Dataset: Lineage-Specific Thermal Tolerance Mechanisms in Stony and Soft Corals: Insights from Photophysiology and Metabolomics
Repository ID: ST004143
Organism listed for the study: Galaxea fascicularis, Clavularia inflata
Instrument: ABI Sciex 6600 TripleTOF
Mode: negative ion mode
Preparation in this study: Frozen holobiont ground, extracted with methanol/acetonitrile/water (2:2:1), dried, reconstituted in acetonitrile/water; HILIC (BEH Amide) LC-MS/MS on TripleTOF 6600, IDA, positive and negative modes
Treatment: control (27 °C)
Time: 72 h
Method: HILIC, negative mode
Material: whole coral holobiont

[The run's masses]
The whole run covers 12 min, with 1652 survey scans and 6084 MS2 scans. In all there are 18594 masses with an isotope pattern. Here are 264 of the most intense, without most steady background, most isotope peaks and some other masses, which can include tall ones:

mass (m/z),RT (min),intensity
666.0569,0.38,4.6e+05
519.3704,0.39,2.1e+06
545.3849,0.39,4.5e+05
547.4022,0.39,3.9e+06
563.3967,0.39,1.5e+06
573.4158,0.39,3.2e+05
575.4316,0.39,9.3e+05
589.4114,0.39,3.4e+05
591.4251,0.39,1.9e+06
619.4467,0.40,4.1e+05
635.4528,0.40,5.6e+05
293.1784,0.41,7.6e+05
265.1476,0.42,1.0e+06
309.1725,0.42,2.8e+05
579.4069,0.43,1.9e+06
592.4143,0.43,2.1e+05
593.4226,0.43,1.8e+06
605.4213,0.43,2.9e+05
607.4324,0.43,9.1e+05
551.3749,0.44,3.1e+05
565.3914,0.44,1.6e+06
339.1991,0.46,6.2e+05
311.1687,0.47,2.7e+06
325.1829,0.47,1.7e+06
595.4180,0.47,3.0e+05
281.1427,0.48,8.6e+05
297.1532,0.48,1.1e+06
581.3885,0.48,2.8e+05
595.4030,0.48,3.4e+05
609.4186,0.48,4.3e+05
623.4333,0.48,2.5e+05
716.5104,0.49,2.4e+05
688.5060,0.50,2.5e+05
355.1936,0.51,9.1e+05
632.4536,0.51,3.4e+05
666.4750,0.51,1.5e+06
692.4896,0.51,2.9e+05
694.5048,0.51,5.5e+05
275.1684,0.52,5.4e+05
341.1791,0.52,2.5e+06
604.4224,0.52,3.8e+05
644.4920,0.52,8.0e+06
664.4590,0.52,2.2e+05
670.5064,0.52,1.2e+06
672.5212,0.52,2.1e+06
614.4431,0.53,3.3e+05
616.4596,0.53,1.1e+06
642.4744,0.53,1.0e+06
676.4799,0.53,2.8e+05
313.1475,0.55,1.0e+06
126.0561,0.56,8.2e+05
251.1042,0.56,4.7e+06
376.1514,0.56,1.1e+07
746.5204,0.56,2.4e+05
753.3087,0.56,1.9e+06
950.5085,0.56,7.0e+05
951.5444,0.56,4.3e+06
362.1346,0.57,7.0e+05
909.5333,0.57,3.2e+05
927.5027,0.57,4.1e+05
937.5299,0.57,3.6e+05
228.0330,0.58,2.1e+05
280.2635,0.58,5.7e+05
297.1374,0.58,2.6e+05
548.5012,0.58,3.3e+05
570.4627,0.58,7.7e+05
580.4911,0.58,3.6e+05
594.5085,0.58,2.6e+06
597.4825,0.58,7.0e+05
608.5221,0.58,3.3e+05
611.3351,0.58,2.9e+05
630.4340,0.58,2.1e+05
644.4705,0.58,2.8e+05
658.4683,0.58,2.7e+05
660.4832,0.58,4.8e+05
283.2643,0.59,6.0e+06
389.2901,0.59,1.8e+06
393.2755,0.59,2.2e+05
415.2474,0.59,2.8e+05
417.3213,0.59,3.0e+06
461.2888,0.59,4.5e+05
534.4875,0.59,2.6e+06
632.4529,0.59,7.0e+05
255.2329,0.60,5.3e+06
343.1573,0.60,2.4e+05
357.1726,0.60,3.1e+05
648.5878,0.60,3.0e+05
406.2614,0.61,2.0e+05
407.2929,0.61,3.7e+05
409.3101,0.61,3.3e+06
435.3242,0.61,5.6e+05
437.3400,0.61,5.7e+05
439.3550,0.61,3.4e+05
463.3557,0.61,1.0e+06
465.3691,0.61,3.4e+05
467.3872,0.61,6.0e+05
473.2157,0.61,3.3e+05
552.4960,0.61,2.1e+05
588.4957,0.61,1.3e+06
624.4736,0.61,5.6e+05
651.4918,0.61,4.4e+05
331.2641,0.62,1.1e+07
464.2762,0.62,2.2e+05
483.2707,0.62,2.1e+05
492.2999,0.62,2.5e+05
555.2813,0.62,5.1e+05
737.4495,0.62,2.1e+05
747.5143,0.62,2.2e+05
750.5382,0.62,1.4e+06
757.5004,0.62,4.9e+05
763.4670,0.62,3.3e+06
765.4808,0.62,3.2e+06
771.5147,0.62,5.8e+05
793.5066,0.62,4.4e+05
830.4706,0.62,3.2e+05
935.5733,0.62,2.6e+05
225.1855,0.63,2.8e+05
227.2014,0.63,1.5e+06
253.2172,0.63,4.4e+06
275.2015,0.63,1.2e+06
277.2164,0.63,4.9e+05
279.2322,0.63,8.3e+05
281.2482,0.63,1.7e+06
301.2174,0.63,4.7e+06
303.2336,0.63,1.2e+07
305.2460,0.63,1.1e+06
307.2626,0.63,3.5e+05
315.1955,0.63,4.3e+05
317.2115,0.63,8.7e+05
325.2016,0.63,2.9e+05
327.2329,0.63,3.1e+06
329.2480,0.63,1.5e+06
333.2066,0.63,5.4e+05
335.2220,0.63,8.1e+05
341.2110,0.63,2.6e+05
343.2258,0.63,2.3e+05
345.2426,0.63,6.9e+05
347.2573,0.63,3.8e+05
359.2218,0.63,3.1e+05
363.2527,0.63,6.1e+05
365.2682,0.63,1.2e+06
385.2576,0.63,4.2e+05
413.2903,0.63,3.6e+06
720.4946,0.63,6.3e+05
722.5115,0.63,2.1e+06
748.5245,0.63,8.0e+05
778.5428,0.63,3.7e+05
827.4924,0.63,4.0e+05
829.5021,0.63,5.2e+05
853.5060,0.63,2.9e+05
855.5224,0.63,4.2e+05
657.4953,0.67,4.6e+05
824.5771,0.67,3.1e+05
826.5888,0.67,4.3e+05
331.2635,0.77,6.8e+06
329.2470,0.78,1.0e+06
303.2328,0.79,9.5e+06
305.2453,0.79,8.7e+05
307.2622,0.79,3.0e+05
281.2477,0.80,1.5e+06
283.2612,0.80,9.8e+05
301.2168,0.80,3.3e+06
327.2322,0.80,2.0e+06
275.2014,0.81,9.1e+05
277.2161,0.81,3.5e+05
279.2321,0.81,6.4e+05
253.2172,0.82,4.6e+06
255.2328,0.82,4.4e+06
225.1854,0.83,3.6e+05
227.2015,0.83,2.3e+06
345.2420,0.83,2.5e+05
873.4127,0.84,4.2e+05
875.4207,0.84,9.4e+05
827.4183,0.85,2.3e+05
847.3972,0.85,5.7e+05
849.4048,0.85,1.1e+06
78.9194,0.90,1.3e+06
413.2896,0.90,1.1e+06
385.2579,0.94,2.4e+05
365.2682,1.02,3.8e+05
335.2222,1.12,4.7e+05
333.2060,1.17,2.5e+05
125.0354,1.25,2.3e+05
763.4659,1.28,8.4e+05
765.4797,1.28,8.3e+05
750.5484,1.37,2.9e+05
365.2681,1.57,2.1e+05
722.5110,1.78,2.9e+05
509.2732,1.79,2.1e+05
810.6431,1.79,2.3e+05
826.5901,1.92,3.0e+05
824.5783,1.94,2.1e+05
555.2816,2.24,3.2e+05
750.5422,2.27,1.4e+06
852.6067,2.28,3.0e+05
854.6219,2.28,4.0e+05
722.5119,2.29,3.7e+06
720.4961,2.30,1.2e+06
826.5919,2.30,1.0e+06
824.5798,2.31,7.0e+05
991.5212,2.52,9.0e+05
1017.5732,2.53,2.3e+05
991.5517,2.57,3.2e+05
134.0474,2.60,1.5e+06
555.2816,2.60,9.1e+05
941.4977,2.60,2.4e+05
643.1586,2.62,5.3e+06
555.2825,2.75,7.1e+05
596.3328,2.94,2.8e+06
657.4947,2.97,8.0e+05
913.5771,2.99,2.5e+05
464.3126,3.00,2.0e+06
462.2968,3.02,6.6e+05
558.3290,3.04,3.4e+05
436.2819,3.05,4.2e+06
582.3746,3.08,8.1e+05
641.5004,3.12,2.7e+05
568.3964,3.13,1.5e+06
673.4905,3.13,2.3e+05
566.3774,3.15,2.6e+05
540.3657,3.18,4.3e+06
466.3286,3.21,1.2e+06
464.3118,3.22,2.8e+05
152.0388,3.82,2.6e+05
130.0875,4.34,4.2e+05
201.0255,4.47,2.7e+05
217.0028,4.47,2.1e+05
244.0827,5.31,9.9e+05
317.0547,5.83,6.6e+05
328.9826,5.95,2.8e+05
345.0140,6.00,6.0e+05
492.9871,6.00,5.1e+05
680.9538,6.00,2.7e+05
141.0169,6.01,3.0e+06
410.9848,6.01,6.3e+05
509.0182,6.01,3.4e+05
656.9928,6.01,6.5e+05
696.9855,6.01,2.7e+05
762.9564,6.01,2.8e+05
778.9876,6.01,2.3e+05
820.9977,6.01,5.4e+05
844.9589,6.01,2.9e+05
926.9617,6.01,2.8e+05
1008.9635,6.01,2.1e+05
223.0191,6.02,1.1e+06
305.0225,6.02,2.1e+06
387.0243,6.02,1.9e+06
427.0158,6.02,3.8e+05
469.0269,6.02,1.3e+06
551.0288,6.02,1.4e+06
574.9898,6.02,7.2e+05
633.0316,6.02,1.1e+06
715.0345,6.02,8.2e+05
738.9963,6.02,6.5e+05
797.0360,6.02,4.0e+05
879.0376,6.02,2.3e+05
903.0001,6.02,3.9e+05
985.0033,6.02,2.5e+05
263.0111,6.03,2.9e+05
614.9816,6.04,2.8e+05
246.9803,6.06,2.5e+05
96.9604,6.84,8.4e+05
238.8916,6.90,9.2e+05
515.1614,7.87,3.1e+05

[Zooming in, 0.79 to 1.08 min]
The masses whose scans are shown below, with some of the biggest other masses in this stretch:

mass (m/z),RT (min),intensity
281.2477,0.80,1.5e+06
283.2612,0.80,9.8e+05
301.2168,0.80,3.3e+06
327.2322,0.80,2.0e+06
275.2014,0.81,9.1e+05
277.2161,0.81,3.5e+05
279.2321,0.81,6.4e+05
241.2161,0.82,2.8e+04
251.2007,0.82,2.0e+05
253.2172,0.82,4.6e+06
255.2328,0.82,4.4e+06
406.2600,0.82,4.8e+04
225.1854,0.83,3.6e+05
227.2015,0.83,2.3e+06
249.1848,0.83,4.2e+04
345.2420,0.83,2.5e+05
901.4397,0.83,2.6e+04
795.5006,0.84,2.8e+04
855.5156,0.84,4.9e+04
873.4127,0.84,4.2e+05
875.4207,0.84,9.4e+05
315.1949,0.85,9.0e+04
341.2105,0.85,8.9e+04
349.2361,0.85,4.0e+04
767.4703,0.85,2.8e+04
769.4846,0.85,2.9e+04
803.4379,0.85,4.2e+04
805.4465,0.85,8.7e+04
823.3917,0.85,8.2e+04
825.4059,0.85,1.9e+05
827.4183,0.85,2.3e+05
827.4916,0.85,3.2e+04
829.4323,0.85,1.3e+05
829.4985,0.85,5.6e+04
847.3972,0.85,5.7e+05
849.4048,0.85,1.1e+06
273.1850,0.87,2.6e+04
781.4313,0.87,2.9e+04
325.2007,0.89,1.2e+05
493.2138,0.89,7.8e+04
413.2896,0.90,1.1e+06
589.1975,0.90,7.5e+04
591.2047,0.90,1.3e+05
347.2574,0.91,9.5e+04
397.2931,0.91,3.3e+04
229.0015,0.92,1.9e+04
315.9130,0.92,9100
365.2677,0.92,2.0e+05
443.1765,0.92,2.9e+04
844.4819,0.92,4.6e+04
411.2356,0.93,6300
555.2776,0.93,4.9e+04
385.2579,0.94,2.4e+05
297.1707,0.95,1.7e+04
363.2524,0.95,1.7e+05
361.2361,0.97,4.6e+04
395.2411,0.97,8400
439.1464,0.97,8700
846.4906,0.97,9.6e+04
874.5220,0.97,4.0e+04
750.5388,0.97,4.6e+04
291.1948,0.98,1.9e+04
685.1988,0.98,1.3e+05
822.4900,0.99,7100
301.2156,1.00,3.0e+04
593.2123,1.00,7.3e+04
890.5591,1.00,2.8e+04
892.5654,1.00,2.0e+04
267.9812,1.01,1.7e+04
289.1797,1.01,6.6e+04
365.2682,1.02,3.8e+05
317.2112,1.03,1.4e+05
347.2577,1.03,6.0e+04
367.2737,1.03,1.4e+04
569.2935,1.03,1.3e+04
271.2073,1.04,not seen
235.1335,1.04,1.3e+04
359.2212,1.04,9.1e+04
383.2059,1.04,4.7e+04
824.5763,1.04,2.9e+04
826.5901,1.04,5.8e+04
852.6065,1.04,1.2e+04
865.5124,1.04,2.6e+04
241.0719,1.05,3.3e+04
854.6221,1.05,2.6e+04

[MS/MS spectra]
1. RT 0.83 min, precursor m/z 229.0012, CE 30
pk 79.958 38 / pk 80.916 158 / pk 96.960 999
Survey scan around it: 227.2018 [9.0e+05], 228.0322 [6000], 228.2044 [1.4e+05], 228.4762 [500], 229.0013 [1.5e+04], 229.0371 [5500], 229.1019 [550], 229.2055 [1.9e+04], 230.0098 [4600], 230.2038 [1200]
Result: C5H9O8S-; most likely C5H10O8S as [M-H]-. No structure assigned.
Possible structures for C5H10O8S [M-H]- (probability): O=S(=O)(O)OCC1OC(O)C(O)C1O, p=29%; O=C(CO)C(O)C(O)COS(=O)(=O)O (in silico), p=8%; O=S(=O)(O)OC1OC(CO)C(O)C1O, p=4%; none of these, p=59%

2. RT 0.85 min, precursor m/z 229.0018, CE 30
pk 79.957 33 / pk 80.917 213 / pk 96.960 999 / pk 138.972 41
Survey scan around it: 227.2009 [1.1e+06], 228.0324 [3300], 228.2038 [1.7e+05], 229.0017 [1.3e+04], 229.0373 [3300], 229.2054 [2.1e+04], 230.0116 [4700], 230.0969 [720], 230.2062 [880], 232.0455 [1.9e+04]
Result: C5H9O8S-; most likely C5H10O8S as [M-H]-. No structure assigned.
Possible structures for C5H10O8S [M-H]- (probability): O=S(=O)(O)OCC1OC(O)C(O)C1O, p=29%; O=C(CO)C(O)C(O)COS(=O)(=O)O (in silico), p=8%; O=S(=O)(O)OC1OC(CO)C(O)C1O, p=4%; none of these, p=59%

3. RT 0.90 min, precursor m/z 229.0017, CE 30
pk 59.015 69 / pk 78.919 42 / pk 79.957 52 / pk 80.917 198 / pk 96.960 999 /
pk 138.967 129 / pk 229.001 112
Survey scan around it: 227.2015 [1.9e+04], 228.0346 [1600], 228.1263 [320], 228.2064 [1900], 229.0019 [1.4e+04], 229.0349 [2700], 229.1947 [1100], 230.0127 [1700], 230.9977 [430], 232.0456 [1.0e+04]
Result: C5H9O8S-; most likely C5H10O8S as [M-H]-. No structure assigned.
Possible structures for C5H10O8S [M-H]- (probability): O=S(=O)(O)OCC1OC(O)C(O)C1O, p=29%; O=C(CO)C(O)C(O)COS(=O)(=O)O (in silico), p=8%; O=S(=O)(O)OC1OC(CO)C(O)C1O, p=4%; none of these, p=59%

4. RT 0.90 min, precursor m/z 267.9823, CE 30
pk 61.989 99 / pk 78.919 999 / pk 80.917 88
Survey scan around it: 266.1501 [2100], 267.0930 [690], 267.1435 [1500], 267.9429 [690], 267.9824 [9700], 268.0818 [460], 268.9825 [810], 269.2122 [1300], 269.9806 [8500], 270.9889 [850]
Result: Likely inorganic or metal-containing ion.

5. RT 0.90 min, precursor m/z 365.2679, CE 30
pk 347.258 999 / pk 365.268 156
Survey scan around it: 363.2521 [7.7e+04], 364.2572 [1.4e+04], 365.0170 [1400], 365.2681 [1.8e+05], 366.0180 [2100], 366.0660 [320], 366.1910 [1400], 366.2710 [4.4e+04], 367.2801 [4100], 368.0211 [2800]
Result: C22H37O4-; most likely C22H38O4 as [M-H]-. No structure assigned. Likely class: Fatty Acyls.

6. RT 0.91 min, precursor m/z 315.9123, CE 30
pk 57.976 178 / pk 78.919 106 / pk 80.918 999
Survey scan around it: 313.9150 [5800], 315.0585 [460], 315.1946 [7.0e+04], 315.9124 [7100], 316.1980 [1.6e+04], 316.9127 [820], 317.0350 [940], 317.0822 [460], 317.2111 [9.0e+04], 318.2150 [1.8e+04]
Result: Likely inorganic or metal-containing ion. The spectrum may be mixed.

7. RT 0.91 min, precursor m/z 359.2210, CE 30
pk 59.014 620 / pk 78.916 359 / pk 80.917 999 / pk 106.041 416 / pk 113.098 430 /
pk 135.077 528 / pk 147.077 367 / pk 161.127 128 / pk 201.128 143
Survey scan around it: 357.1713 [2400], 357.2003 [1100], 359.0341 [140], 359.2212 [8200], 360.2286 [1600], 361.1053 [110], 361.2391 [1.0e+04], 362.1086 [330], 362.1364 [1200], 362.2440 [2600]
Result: Tentative composition C22H31O4-. Some main peaks are unassigned, so the spectrum may be mixed.

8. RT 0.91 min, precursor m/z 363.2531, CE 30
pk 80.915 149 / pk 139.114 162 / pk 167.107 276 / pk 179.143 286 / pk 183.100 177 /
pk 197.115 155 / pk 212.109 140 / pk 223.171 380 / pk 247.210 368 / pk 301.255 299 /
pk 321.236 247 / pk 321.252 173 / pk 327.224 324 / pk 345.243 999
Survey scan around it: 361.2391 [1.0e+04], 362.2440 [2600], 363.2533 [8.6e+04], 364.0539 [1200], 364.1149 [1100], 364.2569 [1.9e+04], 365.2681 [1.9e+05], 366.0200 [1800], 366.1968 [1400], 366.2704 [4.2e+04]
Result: Precursor loses H2O to 345.243. C22H35O4-; most likely C22H36O4 as [M-H]-. No structure assigned.

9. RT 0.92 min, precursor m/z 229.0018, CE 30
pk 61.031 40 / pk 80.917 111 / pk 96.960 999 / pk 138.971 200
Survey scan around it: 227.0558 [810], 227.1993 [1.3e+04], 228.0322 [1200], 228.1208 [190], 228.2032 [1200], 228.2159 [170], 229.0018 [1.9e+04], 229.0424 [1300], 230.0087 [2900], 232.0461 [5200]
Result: C5H9O8S-; most likely C5H10O8S as [M-H]-. No structure assigned.
Possible structures for C5H10O8S [M-H]- (probability): O=S(=O)(O)OCC1OC(O)C(O)C1O, p=29%; O=C(CO)C(O)C(O)COS(=O)(=O)O (in silico), p=8%; O=S(=O)(O)OC1OC(CO)C(O)C1O, p=4%; none of these, p=59%

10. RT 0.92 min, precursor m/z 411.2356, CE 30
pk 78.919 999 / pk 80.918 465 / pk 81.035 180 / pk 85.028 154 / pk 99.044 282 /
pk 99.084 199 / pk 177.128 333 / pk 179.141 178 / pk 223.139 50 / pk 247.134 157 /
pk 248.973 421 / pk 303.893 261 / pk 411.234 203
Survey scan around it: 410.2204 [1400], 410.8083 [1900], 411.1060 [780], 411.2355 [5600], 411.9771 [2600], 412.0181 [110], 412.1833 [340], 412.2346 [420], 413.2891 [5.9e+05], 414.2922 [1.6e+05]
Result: Tentative composition C22H35O7-. This scan alone may not settle the call. Some main peaks are unassigned, so the spectrum may be mixed.

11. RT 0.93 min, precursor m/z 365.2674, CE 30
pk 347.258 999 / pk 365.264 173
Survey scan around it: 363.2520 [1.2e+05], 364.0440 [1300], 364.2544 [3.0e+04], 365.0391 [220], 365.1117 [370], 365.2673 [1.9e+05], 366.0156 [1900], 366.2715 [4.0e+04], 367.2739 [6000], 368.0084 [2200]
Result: C22H37O4-; most likely C22H38O4 as [M-H]-. No structure assigned.

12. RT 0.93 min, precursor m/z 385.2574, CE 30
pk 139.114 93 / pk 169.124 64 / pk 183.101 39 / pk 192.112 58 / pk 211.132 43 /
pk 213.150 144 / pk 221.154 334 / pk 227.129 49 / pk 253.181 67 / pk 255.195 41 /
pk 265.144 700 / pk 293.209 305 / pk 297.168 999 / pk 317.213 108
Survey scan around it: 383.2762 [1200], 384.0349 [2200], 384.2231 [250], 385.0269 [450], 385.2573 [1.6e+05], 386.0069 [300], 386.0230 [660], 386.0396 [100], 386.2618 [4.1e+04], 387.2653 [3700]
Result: Low-mass fragments fit 169.124 C10H17O2-, 139.114 C9H15O-.

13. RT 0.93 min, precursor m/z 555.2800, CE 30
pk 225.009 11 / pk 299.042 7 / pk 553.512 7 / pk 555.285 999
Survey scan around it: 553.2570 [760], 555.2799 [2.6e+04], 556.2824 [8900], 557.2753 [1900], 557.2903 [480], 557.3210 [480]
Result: Tentative composition C25H47O11S-. This scan alone may not settle the call.

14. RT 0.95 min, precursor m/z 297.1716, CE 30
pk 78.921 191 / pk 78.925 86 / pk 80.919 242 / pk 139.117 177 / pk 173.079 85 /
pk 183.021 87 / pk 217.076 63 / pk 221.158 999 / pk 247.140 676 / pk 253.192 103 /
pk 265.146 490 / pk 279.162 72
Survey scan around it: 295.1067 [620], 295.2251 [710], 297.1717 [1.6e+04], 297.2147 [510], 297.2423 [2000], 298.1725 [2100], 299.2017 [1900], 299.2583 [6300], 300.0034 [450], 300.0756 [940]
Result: Precursor loses CH4O to 265.146. The ion is C16H25O5-. This scan alone may not settle the call. Some main peaks are unassigned, so the spectrum may be mixed.

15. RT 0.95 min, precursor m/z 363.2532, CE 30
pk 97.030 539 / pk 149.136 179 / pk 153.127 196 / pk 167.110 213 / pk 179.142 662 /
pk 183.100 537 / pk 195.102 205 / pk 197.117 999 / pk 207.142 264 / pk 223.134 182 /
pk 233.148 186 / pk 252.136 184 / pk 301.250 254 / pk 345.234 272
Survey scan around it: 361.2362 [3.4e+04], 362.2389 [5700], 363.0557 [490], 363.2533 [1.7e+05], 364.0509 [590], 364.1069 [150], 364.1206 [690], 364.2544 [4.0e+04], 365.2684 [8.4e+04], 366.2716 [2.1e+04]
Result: The ion is C22H35O4-. This scan alone may not settle the call.

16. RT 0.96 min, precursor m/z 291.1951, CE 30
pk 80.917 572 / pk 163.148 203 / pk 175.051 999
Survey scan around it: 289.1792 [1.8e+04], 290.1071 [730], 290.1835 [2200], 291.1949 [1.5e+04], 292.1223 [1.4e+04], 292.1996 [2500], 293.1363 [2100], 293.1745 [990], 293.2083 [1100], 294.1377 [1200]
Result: Tentative composition C18H27O3-. This scan alone may not settle the call. Some main peaks are unassigned, so the spectrum may be mixed.

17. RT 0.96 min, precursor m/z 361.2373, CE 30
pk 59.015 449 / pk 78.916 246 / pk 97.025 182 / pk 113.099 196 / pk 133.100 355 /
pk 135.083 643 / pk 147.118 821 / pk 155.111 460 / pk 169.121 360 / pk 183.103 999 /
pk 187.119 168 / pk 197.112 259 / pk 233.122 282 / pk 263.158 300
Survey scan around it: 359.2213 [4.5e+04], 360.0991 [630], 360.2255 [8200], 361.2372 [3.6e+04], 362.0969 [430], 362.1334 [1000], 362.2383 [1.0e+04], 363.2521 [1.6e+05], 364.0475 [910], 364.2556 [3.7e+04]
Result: The ion is C22H33O4-.

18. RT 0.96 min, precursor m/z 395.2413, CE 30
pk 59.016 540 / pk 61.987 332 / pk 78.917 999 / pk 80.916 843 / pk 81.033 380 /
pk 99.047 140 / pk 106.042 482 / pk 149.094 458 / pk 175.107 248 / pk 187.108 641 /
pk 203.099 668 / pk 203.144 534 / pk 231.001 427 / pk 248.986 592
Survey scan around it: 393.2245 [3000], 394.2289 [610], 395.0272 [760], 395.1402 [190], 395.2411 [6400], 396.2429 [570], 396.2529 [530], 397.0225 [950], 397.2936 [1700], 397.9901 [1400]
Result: Tentative composition C22H35O6-. This ion alone may not settle the call. Some main peaks are unassigned, so the spectrum may be mixed.

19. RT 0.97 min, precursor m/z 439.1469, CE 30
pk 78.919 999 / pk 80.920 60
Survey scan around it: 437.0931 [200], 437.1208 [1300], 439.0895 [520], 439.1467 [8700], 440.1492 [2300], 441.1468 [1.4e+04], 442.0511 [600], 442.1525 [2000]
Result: Tentative composition C22H32BrO4-.

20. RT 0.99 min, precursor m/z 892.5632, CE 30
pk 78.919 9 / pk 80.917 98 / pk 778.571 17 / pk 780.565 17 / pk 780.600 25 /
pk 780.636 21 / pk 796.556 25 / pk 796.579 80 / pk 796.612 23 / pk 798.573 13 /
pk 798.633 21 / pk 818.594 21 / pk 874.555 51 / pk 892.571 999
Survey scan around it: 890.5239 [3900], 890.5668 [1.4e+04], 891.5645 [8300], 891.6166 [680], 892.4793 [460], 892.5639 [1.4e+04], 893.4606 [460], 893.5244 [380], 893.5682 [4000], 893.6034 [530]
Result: Precursor loses H2O to 874.555. Tentative composition C47H84NNaO11P-. This ion alone may not settle the call.

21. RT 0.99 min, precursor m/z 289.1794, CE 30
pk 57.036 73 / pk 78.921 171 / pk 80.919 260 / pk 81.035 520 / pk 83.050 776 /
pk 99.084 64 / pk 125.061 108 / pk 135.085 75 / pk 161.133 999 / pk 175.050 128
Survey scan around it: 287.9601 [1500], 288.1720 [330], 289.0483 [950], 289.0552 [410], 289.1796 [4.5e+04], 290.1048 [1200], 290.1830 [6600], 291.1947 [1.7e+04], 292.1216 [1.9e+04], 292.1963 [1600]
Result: Tentatively the lipid FA 18:5;O (C18H26O3, [M-H]-).

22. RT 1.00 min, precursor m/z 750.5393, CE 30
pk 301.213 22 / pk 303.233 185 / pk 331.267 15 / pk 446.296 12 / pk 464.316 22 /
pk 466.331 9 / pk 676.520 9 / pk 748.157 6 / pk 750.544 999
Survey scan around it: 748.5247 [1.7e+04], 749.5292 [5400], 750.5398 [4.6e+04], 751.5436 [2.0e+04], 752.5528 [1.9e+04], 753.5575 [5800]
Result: [M-H]- of PE O-38:5, C43H78NO7P.

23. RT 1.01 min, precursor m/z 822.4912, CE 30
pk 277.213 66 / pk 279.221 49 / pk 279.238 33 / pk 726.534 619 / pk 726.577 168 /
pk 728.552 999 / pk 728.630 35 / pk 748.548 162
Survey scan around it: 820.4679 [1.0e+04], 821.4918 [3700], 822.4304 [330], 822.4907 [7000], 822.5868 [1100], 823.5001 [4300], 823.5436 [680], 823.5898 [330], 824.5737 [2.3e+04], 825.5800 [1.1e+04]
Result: Tentative composition C44H73NO11P-.

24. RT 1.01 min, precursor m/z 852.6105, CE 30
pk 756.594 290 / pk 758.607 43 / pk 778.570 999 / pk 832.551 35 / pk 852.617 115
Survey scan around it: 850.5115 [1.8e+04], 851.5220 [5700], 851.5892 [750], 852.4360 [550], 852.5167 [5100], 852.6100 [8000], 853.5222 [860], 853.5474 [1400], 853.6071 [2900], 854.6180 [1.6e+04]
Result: Probably PC O-38:5, C46H84NO7P, as [M+CH3COO]-.

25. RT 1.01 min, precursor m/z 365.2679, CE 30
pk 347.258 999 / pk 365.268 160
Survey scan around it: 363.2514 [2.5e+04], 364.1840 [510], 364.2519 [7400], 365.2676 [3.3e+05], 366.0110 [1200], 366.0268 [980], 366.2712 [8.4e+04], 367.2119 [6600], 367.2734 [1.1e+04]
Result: C22H37O4-; most likely C22H38O4 as [M-H]-. No structure assigned.

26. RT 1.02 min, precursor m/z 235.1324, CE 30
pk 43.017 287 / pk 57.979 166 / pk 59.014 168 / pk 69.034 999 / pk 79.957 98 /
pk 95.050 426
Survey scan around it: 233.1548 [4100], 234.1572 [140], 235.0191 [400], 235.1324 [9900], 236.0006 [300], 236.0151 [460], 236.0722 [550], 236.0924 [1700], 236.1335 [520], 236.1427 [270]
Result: Tentative composition C14H19O3-.

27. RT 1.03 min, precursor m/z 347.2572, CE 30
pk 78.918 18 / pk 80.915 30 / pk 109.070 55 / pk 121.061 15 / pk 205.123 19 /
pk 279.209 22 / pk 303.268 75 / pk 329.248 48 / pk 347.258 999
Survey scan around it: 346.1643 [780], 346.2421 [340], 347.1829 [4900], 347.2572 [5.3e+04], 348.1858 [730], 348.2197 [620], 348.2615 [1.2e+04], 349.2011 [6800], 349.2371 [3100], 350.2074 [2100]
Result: Appears at about the same time as scan 25, which has this ion among its fragments, so it may be a piece broken off in the ion source. Without that clue: The ion is C22H35O3-. May be an in-source fragment.

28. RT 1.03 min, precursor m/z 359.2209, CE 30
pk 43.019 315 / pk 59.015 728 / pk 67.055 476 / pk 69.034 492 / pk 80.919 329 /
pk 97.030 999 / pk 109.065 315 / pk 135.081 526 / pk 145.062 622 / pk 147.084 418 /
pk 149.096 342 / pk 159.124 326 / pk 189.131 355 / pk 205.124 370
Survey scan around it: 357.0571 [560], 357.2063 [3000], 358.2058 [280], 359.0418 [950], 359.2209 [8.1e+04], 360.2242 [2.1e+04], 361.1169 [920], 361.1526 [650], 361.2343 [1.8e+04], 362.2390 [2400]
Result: C22H31O4-; most likely C22H32O4 as [M-H]-. No structure assigned.

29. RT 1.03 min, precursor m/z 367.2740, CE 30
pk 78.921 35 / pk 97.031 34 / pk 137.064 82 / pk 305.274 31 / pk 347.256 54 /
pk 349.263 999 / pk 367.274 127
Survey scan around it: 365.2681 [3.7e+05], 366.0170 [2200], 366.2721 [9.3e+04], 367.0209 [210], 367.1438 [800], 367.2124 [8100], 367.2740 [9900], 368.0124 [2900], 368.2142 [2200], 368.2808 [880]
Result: Precursor loses H2O to 349.263. Tentative composition C22H37O4-. What was isolated is the M+2 isotope of that ion.

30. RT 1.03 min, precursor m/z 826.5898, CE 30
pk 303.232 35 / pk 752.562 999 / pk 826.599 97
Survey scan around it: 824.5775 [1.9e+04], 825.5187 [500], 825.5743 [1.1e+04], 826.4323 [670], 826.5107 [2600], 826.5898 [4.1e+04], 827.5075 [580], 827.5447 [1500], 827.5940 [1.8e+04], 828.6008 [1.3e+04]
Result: The ion is C46H85NO9P-.

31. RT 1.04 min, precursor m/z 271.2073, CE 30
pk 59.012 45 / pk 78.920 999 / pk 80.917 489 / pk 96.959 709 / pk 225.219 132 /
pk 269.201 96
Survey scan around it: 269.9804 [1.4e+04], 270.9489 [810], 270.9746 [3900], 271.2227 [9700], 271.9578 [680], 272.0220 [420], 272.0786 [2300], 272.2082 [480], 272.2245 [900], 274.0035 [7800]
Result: Tentative composition C19H27O-. This ion alone may not settle the call. Some main peaks are unassigned, so the spectrum may be mixed.

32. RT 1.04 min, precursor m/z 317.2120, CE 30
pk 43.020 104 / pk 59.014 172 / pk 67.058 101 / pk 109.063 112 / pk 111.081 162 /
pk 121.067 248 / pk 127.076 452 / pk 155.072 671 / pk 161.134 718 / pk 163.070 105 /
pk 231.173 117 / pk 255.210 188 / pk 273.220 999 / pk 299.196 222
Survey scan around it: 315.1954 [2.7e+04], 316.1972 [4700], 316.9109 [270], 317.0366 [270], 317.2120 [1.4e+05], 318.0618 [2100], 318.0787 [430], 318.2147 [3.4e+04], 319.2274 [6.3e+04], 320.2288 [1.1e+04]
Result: The ion is C20H29O3-.

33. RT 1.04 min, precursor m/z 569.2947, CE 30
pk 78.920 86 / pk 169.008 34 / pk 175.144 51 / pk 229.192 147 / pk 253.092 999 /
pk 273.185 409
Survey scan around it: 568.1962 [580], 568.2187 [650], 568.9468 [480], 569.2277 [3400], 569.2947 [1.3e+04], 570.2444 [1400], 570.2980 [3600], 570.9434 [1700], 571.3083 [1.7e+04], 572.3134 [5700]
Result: Tentatively the lipid MGMG 18:5 (C27H42O9, [M+CH3COO]-).

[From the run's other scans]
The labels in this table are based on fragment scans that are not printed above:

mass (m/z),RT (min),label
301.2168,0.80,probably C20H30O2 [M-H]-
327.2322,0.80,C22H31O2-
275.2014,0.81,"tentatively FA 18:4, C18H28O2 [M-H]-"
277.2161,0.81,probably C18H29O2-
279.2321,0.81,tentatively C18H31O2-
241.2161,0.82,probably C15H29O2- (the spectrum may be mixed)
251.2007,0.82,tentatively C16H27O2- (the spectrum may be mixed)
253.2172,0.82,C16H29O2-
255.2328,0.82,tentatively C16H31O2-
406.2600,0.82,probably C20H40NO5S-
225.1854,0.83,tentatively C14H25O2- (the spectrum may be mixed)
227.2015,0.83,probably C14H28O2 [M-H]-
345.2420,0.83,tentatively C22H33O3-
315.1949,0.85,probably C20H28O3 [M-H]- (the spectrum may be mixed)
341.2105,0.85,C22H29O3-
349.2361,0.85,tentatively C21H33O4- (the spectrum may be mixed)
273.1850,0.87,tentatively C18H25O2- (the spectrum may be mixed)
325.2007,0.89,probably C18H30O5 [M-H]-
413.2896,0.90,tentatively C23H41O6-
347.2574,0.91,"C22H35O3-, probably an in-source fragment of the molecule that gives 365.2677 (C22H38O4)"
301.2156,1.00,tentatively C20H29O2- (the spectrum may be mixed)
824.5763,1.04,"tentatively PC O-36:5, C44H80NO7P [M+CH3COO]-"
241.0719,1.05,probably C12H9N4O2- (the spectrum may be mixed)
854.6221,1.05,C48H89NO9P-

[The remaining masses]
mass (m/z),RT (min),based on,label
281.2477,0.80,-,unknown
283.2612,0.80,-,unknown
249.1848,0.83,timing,probably [M+Na-2H]- of the molecule that gives 227.2015 (C14H28O2)
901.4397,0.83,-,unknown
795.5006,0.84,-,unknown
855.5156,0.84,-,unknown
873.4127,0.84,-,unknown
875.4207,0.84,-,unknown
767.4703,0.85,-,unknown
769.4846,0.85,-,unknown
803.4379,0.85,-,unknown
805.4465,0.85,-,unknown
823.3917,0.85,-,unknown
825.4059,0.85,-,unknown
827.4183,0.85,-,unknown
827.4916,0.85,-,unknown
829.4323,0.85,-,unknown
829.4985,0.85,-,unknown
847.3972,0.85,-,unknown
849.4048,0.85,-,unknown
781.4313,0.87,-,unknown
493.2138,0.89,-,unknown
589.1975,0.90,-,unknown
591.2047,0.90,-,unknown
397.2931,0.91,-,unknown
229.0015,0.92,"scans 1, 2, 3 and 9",probably C5H10O8S [M-H]-
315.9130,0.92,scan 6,probably an inorganic or metal-containing ion
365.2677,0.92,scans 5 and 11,probably C22H38O4 [M-H]-
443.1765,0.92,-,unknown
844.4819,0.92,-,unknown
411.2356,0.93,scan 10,tentatively C22H35O7- (the spectrum may be mixed)
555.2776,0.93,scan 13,tentatively C25H47O11S-
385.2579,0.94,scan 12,unknown
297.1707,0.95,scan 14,probably C16H25O5- (the spectrum may be mixed)
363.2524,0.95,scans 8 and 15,probably C22H36O4 [M-H]-
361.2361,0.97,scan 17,probably C22H33O4-
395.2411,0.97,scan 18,tentatively C22H35O6- (the spectrum may be mixed)
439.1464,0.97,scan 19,tentatively C22H32BrO4-
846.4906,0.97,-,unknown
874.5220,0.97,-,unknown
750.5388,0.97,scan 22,"PE O-38:5, C43H78NO7P [M-H]-"
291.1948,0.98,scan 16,tentatively C18H27O3- (the spectrum may be mixed)
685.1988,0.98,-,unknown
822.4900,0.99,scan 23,tentatively C44H73NO11P-
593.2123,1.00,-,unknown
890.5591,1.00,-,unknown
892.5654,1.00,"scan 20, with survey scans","probably an isotope peak of 890.5668, and not the ion that its scan alone suggests"
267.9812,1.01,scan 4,probably an inorganic or metal-containing ion
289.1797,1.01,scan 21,"tentatively FA 18:5;O, C18H26O3 [M-H]-"
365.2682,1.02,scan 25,probably C22H38O4 [M-H]-
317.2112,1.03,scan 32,C20H29O3-
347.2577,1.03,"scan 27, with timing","C22H35O3-, probably an in-source fragment of the molecule that gives 365.2682 (C22H38O4)"
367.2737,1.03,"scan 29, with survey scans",probably an isotope peak of 365.2682
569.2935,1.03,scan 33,"tentatively MGMG 18:5, C27H42O9 [M+CH3COO]-"
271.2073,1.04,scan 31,"tentatively C19H27O- (the spectrum may be mixed) (not in the survey scan, so doubtful)"
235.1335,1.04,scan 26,tentatively C14H19O3-
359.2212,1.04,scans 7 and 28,probably C22H32O4 [M-H]-
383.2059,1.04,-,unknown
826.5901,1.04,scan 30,C46H85NO9P-
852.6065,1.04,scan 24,"likely PC O-38:5, C46H84NO7P [M+CH3COO]-"
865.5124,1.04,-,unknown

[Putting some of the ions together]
- At 0.83 min, 2 masses probably come from one molecule, C14H28O2: 227.2015 [M-H]- and 249.1848 [M+Na-2H]-.
- At 0.92 min, 2 masses probably come from one molecule, C22H38O4: 365.2677 [M-H]- and 347.2574 fragment.
- At 1.02 min, 2 masses probably come from one molecule, C22H38O4: 365.2682 [M-H]- and 347.2577 fragment.